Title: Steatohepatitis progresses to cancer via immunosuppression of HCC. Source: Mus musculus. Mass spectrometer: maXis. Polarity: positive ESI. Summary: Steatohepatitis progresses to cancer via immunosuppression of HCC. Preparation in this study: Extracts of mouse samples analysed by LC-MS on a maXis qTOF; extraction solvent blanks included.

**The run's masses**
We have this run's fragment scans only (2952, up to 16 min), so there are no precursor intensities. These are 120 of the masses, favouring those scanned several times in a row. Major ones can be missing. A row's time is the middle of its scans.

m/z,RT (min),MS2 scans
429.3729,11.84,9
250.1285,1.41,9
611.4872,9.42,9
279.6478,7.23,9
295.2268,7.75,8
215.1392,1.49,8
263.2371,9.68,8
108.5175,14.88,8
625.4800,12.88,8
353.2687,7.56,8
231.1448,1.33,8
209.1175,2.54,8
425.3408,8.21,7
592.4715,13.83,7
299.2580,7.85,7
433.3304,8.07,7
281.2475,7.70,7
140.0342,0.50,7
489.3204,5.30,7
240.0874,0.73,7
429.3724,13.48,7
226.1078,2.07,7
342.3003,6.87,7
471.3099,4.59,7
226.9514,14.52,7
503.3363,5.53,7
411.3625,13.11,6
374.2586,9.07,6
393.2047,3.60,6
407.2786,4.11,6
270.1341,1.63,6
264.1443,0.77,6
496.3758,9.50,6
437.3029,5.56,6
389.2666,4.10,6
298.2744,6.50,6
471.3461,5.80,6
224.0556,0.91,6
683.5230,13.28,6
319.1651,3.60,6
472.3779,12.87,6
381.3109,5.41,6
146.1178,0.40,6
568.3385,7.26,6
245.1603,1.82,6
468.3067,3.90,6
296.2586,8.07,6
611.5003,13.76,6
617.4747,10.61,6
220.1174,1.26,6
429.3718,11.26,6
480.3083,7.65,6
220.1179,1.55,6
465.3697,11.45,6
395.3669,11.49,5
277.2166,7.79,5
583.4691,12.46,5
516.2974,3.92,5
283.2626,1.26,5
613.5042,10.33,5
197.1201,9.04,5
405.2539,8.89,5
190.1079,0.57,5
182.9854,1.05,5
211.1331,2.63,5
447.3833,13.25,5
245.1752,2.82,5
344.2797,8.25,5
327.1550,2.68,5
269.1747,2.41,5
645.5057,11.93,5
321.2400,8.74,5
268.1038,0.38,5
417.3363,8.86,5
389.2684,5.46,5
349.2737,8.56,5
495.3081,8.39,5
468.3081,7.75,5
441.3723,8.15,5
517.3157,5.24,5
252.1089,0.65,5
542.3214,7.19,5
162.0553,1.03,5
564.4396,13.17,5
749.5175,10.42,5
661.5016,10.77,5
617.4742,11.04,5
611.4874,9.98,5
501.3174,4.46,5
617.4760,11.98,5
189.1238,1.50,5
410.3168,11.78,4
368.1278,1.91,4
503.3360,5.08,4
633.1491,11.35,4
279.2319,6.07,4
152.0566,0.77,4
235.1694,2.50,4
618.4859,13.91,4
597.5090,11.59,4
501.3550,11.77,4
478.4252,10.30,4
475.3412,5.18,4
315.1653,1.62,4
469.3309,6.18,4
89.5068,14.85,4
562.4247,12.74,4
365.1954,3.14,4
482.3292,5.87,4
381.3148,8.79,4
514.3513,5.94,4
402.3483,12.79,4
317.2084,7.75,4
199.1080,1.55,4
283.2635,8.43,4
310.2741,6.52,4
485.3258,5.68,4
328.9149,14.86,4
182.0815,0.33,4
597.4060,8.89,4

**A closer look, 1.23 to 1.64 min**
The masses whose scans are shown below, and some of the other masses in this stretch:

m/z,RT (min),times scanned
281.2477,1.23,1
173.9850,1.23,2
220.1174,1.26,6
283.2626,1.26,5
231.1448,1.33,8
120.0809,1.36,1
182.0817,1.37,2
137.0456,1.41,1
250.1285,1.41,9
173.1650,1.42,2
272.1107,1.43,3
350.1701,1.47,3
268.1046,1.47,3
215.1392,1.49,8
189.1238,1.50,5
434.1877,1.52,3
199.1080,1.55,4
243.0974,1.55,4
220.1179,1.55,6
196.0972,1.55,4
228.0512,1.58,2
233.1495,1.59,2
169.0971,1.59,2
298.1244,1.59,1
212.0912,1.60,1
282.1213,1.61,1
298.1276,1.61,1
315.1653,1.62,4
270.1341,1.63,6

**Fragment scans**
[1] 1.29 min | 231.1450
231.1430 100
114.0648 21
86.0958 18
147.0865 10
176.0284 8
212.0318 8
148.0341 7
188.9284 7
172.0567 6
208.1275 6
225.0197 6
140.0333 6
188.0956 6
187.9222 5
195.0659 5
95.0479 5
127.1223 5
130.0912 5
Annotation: Fragments with one fitting formula: 127.1223 C7H15N2+, 86.0958 C5H12N+. Commonly read as 86.0958 (leucine or isoleucine immonium), though other structures fit.

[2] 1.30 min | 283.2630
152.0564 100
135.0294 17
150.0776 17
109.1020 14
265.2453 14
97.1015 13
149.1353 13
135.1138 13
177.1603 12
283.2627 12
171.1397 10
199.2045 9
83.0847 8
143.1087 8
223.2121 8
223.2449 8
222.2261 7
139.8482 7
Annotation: Tentative composition C18H35O2+. Much of the strong signal is not assigned to this ion.

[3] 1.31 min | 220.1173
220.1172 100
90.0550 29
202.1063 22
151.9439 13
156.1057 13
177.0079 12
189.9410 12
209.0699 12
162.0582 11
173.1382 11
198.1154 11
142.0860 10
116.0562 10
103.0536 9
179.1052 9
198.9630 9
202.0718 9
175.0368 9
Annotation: Losses from the precursor: H2O to 202.1063. Likely formula C9H17NO5 ([M+H]+, ion C9H18NO5+).

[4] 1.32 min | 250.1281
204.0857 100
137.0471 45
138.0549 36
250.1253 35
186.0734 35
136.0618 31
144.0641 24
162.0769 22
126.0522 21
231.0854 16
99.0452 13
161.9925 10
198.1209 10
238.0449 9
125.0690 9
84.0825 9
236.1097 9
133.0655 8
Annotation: Losses from the precursor: C2H6O to 204.0857. Tentatively CCOC1OC(CO)C(O)C(O)C1NC(C)=O (C10H19NO6, [M+H]+). Likely class: Organooxygen compounds. This scan alone may not settle the call.
Structure candidates for C10H19NO6 [M+H]+, most likely first: CCOC1OC(CO)C(O)C(O)C1NC(C)=O: 0.56; other: 0.44

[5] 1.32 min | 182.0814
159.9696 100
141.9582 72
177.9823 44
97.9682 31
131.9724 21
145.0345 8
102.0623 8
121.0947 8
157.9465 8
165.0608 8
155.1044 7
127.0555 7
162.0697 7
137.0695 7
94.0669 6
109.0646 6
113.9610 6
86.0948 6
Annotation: Tentative composition C9H12NO3+. The call may need more than this one scan. Much of the strong signal is not assigned to this ion.

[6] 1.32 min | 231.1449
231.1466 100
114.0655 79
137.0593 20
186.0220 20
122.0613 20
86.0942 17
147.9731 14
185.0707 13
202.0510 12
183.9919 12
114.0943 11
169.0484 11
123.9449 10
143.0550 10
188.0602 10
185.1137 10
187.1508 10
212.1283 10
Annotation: Fragments with one fitting formula: 114.0655 C4H8N3O+.

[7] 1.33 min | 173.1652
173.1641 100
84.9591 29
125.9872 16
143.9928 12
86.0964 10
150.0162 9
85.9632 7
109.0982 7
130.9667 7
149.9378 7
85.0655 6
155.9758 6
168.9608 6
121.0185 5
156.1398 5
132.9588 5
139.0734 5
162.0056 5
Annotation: Fragments with one fitting formula: 86.0964 C5H12N+. Commonly read as 86.0964 (leucine or isoleucine immonium), though other structures fit.

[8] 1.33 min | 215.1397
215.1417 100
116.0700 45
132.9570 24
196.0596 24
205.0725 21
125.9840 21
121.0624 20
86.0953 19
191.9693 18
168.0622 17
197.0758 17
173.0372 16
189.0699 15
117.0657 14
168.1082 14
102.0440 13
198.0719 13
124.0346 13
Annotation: Fragments with one fitting formula: 117.0657 C4H9N2O2+, 116.0700 C5H10NO2+.

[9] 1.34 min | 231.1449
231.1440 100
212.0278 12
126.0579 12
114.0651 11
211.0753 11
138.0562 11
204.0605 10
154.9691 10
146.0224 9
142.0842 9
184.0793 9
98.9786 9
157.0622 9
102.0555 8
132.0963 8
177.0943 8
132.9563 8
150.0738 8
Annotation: Tentative composition C9H19N4O3+. This scan alone may not settle the call.

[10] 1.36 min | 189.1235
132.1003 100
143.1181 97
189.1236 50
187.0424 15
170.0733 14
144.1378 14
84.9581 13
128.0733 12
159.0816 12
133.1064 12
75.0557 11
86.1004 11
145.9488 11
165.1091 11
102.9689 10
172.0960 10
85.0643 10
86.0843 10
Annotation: Losses from the precursor: NH3 to 172.0960, CH2O2 to 143.1181. Likely formula C8H16N2O3 ([M+H]+, ion C8H17N2O3+). Much of the strong signal is not assigned to this ion.

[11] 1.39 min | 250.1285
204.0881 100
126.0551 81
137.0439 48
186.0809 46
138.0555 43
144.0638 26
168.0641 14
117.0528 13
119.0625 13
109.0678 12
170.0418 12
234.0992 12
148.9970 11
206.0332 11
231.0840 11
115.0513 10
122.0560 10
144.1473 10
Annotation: Likely formula C10H19NO6 ([M+H]+, ion C10H20NO6+).

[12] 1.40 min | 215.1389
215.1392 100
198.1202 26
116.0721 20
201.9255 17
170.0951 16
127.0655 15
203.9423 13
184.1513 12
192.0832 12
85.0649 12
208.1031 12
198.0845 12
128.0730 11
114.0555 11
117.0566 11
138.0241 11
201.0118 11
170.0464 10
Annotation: Tentative composition C10H19N2O3+. This scan alone may not settle the call.

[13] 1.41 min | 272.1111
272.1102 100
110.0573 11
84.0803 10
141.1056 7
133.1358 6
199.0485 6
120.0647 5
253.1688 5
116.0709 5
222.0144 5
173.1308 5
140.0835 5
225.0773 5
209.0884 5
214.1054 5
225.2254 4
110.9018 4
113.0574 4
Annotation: Elutes with scan 4, and the two masses fit one molecule, C10H19NO6, as [M+H]+ there and [M+Na]+ here. The ion is then C10H19NNaO6+.

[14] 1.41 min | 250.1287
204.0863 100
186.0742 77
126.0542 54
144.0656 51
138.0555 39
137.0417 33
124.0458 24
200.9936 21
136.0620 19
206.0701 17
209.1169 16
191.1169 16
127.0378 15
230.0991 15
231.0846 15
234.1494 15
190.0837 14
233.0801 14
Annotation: Losses from the precursor: C2H6O to 204.0863. Tentative composition C10H20NO6+.

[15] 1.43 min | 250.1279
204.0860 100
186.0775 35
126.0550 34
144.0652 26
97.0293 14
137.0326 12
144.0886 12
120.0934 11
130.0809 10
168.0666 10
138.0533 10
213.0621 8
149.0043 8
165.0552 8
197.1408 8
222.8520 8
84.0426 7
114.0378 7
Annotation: Losses from the precursor: C2H6O to 204.0860. Tentatively CCOC1OC(CO)C(O)C(O)C1NC(C)=O (C10H19NO6, [M+H]+). This scan alone may not settle the call.
Structure candidates for C10H19NO6 [M+H]+, most likely first: CCOC1OC(CO)C(O)C(O)C1NC(C)=O: 0.60; COC1OC(CO)C(O)C(OC)C1NC(C)=O: 0.03; other: 0.37

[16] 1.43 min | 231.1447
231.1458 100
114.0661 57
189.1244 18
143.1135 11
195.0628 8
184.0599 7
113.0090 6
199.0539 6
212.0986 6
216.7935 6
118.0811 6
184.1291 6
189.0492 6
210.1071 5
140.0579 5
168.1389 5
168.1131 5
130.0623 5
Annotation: Tentative composition C9H19N4O3+.

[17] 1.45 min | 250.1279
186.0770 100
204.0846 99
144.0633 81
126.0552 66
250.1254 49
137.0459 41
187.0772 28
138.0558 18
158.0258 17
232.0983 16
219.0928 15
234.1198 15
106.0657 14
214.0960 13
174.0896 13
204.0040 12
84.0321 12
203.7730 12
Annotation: Losses from the precursor: C2H6O to 204.0846. Tentative composition C10H20NO6+. This scan alone may not settle the call.

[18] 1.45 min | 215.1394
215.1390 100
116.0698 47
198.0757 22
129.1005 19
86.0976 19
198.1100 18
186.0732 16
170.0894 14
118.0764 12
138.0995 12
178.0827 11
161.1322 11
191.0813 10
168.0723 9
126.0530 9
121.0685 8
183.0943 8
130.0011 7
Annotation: Losses from the precursor: C5H7NO3 to 86.0976. Tentative composition C10H19N2O3+.

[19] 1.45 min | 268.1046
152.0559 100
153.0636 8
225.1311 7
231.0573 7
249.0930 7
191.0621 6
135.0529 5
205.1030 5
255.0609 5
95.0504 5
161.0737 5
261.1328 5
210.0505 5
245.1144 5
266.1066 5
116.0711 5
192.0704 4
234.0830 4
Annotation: Likely formula C10H13N5O4 ([M+H]+, ion C10H14N5O4+).
Structure candidates for C10H13N5O4 [M+H]+, most likely first: 8-Oxo-2-deoxyadenosine, Nc1ncnc2c1[nH]c(=O)n2C1CC(O)C(CO)O1: 0.14; 2'-Deoxyguanosine, N=c1nc(O)c2ncn(C3CC(O)C(CO)O3)c2[nH]1: 0.09; other: 0.77

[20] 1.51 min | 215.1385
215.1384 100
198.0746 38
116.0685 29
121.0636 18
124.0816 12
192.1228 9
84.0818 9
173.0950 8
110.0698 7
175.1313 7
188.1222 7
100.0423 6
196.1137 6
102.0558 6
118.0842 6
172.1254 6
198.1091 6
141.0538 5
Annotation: The ion is C10H19N2O3+. This scan alone may not settle the call.

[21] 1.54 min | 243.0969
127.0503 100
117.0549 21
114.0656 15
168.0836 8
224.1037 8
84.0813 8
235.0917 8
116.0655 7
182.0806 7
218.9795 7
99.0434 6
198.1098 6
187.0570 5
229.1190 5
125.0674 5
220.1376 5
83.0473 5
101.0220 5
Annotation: The ion is C10H15N2O5+.
Structure candidates for C10H14N2O5 [M+H]+, most likely first: Thymidine, Cc1cn(C2CC(O)C(CO)O2)c(=O)[nH]c1=O: 0.34; Cc1cn(C2OCC(O)C2CO)c(=O)nc1O: 0.04; other: 0.62

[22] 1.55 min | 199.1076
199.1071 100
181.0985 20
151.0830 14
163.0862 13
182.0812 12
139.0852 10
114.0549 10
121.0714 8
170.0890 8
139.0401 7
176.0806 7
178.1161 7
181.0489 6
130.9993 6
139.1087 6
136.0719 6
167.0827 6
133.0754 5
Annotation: Losses from the precursor: NH3 to 182.0812, 2 H2O to 163.0862, C2H4O2 to 139.0852. The ion is C9H15N2O3+.

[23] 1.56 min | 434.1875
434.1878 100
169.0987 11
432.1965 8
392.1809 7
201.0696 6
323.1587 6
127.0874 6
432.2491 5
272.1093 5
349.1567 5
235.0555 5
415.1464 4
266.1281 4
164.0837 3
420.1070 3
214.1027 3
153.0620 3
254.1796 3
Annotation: Likely formula C17H31N5O4S2 ([M+H]+, ion C17H32N5O4S2+). This scan alone may not settle the call.

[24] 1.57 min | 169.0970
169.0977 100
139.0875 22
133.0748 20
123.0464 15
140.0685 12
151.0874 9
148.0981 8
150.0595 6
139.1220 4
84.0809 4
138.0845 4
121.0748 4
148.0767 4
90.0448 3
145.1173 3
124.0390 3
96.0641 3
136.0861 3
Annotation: Losses from the precursor: H2O to 151.0874, 2 H2O to 133.0748, C2H7N to 124.0390. Likely formula C8H12N2O2 ([M+H]+, ion C8H13N2O2+).

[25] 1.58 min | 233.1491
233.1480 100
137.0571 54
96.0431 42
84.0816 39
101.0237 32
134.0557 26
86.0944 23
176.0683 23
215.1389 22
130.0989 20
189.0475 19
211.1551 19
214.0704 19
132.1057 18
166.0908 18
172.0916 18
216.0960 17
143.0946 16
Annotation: Losses from the precursor: H2O to 215.1389. The ion is C10H21N2O4+. This scan alone may not settle the call.

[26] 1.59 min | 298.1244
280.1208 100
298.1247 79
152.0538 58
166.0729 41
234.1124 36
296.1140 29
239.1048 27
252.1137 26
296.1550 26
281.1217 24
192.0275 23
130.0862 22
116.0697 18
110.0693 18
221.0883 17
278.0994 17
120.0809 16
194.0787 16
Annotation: Fragments with one fitting formula: 130.0862 C6H12NO2+, 120.0809 C8H10N+. Commonly read as 120.0809 (phenylalanine immonium), though other structures fit.

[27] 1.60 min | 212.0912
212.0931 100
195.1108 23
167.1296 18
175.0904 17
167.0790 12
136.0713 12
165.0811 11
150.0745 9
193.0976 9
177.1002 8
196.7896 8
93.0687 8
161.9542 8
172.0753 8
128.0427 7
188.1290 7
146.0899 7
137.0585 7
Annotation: Losses from the precursor: C2H5NO2 to 137.0585.

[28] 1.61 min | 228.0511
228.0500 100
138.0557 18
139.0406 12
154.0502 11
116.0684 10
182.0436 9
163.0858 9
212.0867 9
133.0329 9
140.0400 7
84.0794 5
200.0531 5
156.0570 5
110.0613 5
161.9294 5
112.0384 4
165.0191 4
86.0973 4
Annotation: Losses from the precursor: C2H2O3 to 154.0502. The ion is C9H10NO6+. This scan alone may not settle the call.

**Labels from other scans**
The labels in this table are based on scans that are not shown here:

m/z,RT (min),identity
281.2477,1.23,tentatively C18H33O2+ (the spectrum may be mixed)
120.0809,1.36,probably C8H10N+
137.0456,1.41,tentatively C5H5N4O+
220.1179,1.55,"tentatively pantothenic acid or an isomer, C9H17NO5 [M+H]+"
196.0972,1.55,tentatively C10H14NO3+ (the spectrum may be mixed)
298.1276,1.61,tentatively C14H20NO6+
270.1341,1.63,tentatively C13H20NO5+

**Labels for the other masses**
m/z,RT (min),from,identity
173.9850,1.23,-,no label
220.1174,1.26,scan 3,probably C9H17NO5 [M+H]+
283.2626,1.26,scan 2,tentatively C18H35O2+ (the spectrum may be mixed)
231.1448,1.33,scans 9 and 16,tentatively C9H19N4O3+
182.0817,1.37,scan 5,tentatively C9H12NO3+ (the spectrum may be mixed)
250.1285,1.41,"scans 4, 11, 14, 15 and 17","tentatively CCOC1OC(CO)C(O)C(O)C1NC(C)=O, C10H19NO6 [M+H]+"
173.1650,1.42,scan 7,no label
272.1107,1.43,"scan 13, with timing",probably [M+Na]+ of the molecule that gives 250.1285 (tentatively CCOC1OC(CO)C(O)C(O)C1NC(C)=O)
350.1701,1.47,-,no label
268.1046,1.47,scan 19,probably C10H13N5O4 [M+H]+
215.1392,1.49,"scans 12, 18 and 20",tentatively C10H19N2O3+
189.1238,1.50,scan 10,probably C8H16N2O3 [M+H]+ (the spectrum may be mixed)
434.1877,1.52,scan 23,probably C17H31N5O4S2 [M+H]+
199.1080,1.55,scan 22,probably C9H15N2O3+
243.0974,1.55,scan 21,C10H15N2O5+
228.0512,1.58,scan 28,probably C9H10NO6+
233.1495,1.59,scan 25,probably C10H21N2O4+
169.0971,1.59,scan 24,probably C8H12N2O2 [M+H]+
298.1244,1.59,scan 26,no label
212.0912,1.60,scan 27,no label
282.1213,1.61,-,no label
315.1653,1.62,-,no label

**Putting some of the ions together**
- At 1.41 min, 2 masses probably come from one molecule, tentatively CCOC1OC(CO)C(O)C(O)C1NC(C)=O (C10H19NO6): 250.1285 [M+H]+ and 272.1107 [M+Na]+.